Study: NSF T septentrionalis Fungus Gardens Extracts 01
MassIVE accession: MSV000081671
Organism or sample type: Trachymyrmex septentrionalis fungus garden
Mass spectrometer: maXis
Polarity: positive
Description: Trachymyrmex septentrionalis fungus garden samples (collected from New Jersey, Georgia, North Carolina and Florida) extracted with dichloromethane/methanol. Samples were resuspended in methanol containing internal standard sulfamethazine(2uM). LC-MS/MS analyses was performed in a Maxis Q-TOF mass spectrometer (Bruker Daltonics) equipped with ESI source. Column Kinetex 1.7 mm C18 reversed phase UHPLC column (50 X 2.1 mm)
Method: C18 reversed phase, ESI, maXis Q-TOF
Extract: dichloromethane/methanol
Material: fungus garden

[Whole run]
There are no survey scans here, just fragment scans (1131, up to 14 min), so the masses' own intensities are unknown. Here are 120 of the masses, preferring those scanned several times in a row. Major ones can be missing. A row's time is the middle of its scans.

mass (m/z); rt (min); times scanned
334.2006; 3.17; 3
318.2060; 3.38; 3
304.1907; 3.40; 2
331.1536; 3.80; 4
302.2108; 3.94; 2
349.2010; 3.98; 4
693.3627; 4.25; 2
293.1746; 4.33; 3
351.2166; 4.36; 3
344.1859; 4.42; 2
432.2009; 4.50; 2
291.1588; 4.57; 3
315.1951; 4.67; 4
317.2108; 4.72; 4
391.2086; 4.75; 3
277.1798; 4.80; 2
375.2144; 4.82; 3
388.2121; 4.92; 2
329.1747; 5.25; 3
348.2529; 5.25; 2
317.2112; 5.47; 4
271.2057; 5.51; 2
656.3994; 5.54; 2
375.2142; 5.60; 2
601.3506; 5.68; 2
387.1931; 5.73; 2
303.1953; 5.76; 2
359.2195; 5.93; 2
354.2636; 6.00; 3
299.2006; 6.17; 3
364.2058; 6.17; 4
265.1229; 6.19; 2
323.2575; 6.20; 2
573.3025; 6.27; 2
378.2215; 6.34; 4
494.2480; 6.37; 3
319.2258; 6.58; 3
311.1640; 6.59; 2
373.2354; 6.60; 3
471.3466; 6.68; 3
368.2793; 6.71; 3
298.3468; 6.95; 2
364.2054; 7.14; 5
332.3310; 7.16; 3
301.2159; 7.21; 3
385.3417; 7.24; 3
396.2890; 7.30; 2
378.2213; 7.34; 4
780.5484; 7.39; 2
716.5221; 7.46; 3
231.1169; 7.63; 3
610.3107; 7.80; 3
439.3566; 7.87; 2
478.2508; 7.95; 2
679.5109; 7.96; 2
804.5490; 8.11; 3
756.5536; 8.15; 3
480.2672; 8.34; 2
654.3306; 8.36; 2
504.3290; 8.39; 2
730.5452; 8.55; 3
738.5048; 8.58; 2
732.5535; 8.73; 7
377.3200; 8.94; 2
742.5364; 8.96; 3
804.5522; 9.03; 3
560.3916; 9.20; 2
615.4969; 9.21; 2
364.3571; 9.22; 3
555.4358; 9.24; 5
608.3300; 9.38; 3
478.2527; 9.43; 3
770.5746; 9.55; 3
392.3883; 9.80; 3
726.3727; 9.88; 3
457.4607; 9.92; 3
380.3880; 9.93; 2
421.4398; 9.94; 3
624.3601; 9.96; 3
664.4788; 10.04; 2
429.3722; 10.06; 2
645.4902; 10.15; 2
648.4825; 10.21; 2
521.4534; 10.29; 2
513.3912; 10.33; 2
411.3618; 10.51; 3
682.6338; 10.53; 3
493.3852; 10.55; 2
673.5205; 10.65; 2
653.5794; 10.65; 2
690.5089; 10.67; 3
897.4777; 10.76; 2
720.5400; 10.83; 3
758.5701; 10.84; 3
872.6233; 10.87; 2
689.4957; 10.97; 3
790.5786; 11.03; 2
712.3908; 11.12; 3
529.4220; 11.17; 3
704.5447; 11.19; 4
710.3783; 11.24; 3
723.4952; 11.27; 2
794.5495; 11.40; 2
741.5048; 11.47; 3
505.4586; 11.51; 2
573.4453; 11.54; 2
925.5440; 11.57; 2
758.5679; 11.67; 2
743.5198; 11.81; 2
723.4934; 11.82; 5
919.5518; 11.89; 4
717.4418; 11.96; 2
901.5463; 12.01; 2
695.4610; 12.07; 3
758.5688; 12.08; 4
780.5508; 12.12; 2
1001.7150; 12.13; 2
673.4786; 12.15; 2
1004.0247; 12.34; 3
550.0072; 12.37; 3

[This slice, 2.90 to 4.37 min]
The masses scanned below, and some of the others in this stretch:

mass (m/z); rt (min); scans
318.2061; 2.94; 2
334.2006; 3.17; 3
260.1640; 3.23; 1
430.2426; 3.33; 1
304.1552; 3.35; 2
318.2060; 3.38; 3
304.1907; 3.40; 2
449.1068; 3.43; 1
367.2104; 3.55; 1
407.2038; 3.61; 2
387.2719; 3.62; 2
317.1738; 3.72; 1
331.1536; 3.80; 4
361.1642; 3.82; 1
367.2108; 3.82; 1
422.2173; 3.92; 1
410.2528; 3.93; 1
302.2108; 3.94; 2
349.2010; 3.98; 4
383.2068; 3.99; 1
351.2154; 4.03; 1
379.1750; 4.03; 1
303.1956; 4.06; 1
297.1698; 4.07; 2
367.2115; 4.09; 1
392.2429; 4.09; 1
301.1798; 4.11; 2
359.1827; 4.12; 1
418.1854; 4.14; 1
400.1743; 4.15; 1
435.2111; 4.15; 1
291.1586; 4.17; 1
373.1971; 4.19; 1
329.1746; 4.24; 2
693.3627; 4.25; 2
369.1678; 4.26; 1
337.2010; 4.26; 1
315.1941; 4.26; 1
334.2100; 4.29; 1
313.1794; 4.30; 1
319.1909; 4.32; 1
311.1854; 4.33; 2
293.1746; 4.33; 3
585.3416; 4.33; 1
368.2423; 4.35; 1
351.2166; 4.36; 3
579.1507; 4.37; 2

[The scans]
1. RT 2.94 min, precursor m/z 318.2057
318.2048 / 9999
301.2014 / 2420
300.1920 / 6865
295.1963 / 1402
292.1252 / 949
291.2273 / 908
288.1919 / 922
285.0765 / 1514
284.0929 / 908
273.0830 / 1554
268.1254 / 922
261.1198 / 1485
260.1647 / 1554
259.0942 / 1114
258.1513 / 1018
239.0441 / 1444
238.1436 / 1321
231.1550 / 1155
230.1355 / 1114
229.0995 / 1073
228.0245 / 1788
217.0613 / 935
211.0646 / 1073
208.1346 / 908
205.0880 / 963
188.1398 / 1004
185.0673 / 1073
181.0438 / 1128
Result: Ion formula C19H28NO3+; adduct and structure open.

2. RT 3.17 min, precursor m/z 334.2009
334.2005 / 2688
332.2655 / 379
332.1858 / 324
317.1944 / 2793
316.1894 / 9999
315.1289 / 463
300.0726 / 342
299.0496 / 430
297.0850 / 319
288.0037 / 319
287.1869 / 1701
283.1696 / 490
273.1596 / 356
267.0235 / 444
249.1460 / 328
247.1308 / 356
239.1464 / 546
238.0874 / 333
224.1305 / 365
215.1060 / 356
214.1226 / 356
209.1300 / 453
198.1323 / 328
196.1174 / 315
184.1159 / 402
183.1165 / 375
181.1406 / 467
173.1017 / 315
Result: Ion formula C19H28NO4+; adduct and structure open. Confidence 0.98.
Annotated peaks: 287.1869: C18H25NO2+• | 316.1894: C19H26NO3+ loss of H2O | 334.2005: C19H28NO4+ precursor
Chance of each structure for C19H27NO4 [M+H]+: 0.23 Drotebanol, COc1ccc2c(c1OC)C13CCN(C)C(C2)C1(O)CCC(O)C3 | 0.04 Methiosetin, CC(O)C1C(=O)C(=C(O)C2C(C)C=CC3CCCCC32)C(=O)N1C | 0.73 something else

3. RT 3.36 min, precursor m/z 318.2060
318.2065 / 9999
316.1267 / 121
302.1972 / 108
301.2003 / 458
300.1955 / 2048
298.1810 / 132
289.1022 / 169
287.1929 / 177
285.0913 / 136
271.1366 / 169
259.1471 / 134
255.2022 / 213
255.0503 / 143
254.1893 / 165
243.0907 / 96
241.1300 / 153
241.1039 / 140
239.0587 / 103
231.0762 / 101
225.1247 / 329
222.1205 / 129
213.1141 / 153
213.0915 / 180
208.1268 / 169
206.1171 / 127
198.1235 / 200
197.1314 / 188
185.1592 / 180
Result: Ion formula C19H28NO3+; adduct and structure open. Confidence 0.96.
Annotated peaks: 197.1314: C15H17+ | 206.1171: C12H16NO2+ | 254.1893: C18H24N+ loss of CH2O2 + H2O | 300.1955: C19H26NO2+ loss of H2O | 318.2065: C19H28NO3+ precursor

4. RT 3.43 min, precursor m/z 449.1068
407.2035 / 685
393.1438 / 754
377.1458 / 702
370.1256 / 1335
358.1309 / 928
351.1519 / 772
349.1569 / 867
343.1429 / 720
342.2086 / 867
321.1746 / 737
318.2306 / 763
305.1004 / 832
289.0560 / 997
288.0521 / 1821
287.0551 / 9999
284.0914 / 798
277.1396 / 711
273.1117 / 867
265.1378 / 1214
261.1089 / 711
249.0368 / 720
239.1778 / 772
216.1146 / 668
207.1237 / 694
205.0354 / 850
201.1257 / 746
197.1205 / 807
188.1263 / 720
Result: Ion formula C21H21O11+; adduct and structure open. Confidence 0.99.
Annotated peaks: 273.1117: C16H17O4+ | 287.0551: C15H11O6+ | 289.0560: C11H13O9+ | 305.1004: C16H17O6+

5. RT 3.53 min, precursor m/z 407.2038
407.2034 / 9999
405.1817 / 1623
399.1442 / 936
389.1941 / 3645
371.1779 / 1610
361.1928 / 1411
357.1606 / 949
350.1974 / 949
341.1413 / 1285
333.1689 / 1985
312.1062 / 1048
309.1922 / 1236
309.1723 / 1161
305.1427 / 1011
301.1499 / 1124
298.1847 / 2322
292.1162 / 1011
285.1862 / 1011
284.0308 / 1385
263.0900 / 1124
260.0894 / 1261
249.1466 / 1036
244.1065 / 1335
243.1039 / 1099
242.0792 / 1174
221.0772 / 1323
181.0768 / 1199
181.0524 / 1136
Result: Ion formula probably C20H32NaO7+.

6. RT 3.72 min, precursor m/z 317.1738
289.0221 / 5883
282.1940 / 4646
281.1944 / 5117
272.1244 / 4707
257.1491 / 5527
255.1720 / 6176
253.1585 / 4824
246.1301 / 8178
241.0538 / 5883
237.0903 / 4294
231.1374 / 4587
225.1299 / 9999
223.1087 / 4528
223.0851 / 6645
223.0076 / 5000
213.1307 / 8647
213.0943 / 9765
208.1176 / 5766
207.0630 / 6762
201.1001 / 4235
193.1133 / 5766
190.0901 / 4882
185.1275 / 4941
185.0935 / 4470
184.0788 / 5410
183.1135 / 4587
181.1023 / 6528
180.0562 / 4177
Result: Precursor loses CH2O2 + H2O to 253.1585.

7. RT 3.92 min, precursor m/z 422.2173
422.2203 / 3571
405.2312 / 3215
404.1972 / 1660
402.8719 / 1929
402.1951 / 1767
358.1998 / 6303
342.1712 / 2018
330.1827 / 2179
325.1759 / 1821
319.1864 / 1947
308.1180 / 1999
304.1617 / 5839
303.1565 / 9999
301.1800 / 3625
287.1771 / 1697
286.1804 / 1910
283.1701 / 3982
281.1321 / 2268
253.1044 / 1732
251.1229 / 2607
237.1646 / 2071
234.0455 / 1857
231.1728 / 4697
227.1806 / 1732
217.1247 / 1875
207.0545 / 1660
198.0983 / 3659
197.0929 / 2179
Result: Ion formula probably C22H32NO7+. A better scan would help confirm this.

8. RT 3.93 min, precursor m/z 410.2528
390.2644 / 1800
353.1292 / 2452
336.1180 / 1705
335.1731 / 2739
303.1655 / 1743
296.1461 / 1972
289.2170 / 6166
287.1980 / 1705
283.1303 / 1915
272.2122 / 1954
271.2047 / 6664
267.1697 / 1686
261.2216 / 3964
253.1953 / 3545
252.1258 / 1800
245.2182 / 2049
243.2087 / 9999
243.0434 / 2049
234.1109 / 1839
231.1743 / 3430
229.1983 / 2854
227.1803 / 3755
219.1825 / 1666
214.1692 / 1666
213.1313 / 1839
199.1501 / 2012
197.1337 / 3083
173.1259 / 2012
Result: Ion formula probably C22H36NO6+.

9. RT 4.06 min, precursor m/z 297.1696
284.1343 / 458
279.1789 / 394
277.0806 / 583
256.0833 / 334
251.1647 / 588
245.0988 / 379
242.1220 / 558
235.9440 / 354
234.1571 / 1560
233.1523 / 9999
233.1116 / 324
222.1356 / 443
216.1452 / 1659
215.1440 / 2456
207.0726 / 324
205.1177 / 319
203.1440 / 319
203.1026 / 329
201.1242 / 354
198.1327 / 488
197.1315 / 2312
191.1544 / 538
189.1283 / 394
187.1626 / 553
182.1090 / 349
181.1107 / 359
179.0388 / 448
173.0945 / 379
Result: Ion formula C16H25O5+; adduct and structure open. Confidence 0.92.
Annotated peaks: 197.1315: C15H17+ | 233.1523: C15H21O2+ loss of CH2O2 + H2O | 251.1647: C15H23O3+ loss of CH2O2

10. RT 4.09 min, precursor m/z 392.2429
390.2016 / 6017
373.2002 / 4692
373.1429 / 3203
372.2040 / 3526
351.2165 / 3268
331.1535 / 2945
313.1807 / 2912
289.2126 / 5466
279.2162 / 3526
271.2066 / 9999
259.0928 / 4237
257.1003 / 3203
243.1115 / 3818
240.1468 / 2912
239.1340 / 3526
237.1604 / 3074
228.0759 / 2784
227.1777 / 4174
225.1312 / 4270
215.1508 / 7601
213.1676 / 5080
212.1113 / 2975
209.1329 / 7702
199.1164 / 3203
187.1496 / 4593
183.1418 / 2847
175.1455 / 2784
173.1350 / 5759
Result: Ion formula C22H34NO5+; adduct and structure open.

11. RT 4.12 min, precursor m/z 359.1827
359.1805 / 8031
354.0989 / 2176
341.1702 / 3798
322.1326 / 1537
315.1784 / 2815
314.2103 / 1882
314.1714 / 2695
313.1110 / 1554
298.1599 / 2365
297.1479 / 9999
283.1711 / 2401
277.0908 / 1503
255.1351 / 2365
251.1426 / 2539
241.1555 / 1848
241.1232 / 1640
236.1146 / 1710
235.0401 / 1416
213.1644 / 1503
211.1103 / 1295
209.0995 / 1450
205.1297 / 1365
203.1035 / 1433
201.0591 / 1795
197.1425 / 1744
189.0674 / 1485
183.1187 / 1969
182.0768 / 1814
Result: Unknown.

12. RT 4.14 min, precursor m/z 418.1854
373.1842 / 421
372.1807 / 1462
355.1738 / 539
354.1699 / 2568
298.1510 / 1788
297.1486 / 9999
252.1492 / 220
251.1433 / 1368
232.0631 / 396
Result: Likely formula C22H27NO7 ([M+H]+, ion C22H28NO7+). Confidence 0.93.
Annotated peaks: 251.1433: C18H19O+ | 297.1486: C19H21O3+ | 354.1699: C21H24NO4+ loss of CH2O2 + H2O | 372.1807: C21H26NO5+ loss of CH2O2

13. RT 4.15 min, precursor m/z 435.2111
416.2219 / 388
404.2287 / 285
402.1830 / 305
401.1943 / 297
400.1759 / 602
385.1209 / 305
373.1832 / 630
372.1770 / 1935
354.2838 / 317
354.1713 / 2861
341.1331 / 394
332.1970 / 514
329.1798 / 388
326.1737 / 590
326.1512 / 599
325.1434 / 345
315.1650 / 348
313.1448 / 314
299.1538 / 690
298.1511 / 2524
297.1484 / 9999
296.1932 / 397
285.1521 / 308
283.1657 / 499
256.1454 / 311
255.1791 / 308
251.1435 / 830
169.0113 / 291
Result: Elutes with scan 12, and together they fit one molecule, C22H27NO7, as [M+H]+ there and [M+NH4]+ here. That would make the ion C22H31N2O7+.
Annotated peaks: 251.1435: C18H19O+ | 283.1657: C14H23N2O4+ | 297.1484: C19H21O3+ | 326.1737: C20H24NO3+ | 354.1713: C21H24NO4+ | 400.1759: C22H26NO6+ loss of H2O + NH3

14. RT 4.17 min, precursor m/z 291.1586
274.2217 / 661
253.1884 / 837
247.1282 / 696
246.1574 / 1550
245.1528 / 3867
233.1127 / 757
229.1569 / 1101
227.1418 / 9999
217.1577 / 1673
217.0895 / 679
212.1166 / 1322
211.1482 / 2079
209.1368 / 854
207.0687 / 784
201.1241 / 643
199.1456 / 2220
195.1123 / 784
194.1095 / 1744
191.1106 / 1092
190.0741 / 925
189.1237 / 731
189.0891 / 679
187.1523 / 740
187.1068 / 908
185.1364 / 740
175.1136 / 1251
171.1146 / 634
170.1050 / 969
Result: Ion formula C17H23O4+; adduct and structure open. Confidence 0.99.
Annotated peaks: 194.1095: C15H14+• | 211.1482: C16H19+ loss of CH4O4 | 217.1577: C15H21O+ loss of C2H2O3 | 227.1418: C16H19O+ loss of CH2O2 + H2O | 245.1528: C16H21O2+ loss of CH2O2

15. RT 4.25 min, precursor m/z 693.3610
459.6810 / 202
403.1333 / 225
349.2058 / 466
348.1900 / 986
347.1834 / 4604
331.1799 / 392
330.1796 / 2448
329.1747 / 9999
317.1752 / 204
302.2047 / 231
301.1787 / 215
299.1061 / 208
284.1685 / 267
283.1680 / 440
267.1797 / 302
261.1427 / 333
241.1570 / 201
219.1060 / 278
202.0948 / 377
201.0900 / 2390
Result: Ion formula probably C40H53O10+. Confidence 0.55.
Annotated peaks: 201.0900: C13H13O2+ | 283.1680: C19H23O2+ | 329.1747: C20H25O4+ | 347.1834: C20H27O5+

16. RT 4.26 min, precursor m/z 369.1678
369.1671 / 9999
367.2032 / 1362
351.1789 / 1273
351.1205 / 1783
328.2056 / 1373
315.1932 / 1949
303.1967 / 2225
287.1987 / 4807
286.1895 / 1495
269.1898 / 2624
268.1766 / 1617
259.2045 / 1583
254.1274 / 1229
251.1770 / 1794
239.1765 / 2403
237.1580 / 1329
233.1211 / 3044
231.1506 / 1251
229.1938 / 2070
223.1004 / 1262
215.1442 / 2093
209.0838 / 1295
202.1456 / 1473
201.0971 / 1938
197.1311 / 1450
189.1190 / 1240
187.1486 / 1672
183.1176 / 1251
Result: Ion formula probably C20H26NaO5+. A better scan would help confirm this. Much of the strong signal is not assigned to this ion.

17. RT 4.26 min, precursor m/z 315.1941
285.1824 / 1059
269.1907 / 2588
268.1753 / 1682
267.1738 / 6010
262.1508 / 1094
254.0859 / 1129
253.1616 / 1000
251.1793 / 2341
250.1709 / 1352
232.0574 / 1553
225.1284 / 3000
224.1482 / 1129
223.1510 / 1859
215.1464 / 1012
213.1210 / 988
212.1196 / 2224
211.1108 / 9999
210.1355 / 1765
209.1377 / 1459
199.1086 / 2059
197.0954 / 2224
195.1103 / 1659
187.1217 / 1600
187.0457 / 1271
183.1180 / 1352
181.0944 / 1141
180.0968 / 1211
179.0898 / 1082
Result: Ion formula probably C20H27O3+.

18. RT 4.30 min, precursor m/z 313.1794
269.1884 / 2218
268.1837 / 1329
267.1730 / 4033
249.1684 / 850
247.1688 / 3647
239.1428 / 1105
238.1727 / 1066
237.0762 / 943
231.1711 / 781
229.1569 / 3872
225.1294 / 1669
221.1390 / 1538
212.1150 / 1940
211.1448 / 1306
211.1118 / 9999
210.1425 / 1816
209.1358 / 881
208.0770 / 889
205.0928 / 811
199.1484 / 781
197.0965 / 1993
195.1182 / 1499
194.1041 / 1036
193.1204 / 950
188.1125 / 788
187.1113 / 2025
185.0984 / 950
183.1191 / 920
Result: Ion formula C20H25O3+; adduct and structure open. Confidence 0.99.
Annotated peaks: 187.1113: C13H15O+ | 197.0965: C14H13O+ | 199.1484: C15H19+ | 211.1118: C15H15O+ | 239.1428: C17H19O+ loss of C3H6O2 | 247.1688: C16H23O2+ loss of C4H2O | 267.1730: C19H23O+ loss of CH2O2 | 269.1884: C19H25O+ loss of CO2

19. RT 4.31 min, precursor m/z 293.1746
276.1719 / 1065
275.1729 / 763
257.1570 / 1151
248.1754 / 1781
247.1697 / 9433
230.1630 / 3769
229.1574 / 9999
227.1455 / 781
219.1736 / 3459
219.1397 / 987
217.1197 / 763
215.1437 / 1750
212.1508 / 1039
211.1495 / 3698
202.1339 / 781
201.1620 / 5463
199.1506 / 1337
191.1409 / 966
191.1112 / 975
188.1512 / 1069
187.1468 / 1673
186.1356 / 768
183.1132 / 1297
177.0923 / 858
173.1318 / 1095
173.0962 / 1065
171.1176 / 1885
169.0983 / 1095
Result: Likely formula C17H24O4 ([M+H]+, ion C17H25O4+). Confidence 0.93.
Annotated peaks: 171.1176: C13H15+ | 173.0962: C12H13O+ | 173.1318: C13H17+ | 215.1437: C15H19O+ loss of C2H6O3 | 219.1736: C15H23O+ loss of C2H2O3 | 229.1574: C16H21O+ loss of CH2O2 + H2O | 247.1697: C16H23O2+ loss of CH2O2 | 276.1719: C17H24O3+•

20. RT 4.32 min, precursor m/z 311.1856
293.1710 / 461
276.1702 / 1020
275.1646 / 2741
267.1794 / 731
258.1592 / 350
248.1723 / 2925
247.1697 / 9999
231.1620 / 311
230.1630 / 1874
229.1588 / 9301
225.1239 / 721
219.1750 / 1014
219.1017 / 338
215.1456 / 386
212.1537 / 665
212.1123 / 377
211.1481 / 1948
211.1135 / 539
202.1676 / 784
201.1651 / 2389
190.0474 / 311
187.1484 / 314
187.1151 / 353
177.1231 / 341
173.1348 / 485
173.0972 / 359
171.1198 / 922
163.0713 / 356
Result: Ion formula C17H27O5+; adduct and structure open. Another ion of the same compound would help confirm this. Confidence 0.93.
Annotated peaks: 211.1481: C16H19+ | 219.1750: C15H23O+ loss of C2H4O4 | 229.1588: C16H21O+ | 247.1697: C16H23O2+ loss of CH2O2 + H2O | 275.1646: C17H23O3+ loss of 2 H2O

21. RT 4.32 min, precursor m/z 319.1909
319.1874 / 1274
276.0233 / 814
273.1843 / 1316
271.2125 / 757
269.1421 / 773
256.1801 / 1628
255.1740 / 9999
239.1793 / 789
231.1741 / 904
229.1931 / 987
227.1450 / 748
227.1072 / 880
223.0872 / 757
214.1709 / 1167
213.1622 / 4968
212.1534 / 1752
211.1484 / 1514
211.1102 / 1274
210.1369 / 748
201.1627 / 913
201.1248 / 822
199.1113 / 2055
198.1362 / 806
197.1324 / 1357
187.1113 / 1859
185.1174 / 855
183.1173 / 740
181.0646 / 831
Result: Ion formula C19H27O4+; adduct and structure open. Confidence 0.90.
Annotated peaks: 183.1173: C14H15+ | 185.1174: C10H17O3+ | 187.1113: C13H15O+ | 197.1324: C15H17+ | 199.1113: C14H15O+ | 201.1627: C15H21+ | 211.1484: C16H19+ | 214.1709: C16H22+• | 231.1741: C16H23O+ loss of C3H4O3 | 239.1793: C18H23+ loss of CH4O4 | 255.1740: C18H23O+ loss of CH2O2 + H2O | 273.1843: C18H25O2+ loss of CH2O2 | 319.1874: C19H27O4+ precursor

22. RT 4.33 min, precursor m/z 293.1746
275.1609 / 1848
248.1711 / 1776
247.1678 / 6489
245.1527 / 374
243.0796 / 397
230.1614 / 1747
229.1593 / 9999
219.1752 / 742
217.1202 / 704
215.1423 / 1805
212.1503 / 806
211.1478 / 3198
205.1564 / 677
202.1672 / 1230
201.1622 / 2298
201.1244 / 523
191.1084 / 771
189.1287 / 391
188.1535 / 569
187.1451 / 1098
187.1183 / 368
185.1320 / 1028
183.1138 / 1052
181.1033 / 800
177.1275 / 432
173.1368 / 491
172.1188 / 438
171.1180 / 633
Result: Likely formula C17H24O4 ([M+H]+, ion C17H25O4+). Confidence 0.95.
Annotated peaks: 177.1275: C12H17O+ | 185.1320: C14H17+ | 211.1478: C16H19+ | 215.1423: C15H19O+ loss of C2H6O3 | 219.1752: C15H23O+ loss of C2H2O3 | 229.1593: C16H21O+ loss of CH2O2 + H2O | 247.1678: C16H23O2+ loss of CH2O2

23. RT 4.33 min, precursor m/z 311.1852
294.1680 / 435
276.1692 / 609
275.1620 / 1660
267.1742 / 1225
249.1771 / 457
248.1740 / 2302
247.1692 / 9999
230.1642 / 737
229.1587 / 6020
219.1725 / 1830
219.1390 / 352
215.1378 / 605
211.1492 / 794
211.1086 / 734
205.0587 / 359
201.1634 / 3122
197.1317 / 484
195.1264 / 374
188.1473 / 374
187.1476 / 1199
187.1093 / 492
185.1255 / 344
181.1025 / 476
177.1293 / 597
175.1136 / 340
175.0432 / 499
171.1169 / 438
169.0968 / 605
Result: Ion formula C17H27O5+; adduct and structure open. Another ion of the same compound would help confirm this. Confidence 0.96.
Annotated peaks: 171.1169: C13H15+ | 187.1476: C14H19+ | 197.1317: C15H17+ | 201.1634: C15H21+ | 229.1587: C16H21O+ | 247.1692: C16H23O2+ loss of CH2O2 + H2O

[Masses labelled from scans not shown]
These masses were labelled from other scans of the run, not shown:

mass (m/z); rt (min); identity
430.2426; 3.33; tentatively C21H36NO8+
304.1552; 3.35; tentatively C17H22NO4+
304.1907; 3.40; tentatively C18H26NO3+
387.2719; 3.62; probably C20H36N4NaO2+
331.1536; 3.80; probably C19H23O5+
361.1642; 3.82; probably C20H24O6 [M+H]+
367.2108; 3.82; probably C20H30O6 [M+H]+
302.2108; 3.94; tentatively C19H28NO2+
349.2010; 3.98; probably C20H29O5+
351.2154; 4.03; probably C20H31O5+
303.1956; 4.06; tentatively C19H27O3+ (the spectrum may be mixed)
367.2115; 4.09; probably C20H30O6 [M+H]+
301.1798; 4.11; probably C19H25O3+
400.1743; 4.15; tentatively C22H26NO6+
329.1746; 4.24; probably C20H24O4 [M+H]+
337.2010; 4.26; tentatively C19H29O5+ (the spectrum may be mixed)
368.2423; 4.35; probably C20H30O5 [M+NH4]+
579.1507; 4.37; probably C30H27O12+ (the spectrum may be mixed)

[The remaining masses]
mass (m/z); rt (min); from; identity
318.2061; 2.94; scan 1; probably C19H28NO3+
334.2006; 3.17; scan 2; C19H28NO4+
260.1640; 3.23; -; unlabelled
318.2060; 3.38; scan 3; C19H28NO3+
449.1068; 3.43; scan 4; C21H21O11+
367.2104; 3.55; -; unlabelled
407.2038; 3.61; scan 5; tentatively C20H32NaO7+
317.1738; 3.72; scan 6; unlabelled
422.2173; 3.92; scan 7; tentatively C22H32NO7+
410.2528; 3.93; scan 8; tentatively C22H36NO6+
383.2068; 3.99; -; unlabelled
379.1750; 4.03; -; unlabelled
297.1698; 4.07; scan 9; C16H25O5+
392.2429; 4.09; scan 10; probably C22H34NO5+
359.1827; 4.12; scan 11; unlabelled
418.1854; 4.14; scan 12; probably C22H27NO7 [M+H]+
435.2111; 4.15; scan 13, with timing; probably [M+NH4]+ of the molecule that gives 418.1854 (C22H27NO7)
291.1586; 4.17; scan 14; C17H23O4+
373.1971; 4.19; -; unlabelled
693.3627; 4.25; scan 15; tentatively C40H53O10+
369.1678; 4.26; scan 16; tentatively C20H26NaO5+ (the spectrum may be mixed)
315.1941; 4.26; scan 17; tentatively C20H27O3+
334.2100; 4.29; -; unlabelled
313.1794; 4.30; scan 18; C20H25O3+
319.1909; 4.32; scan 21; C19H27O4+
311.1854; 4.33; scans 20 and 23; probably C17H27O5+
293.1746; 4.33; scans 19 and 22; probably C17H24O4 [M+H]+
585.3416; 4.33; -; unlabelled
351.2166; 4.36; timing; probably [M+H]+ of the molecule that gives 368.2423 (C20H30O5)

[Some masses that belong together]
- At 4.14 min, 2 masses probably come from one molecule, C22H27NO7: 418.1854 [M+H]+ and 435.2111 [M+NH4]+.
- At 4.35 min, 2 masses probably come from one molecule, C20H30O5: 368.2423 [M+NH4]+ and 351.2166 [M+H]+.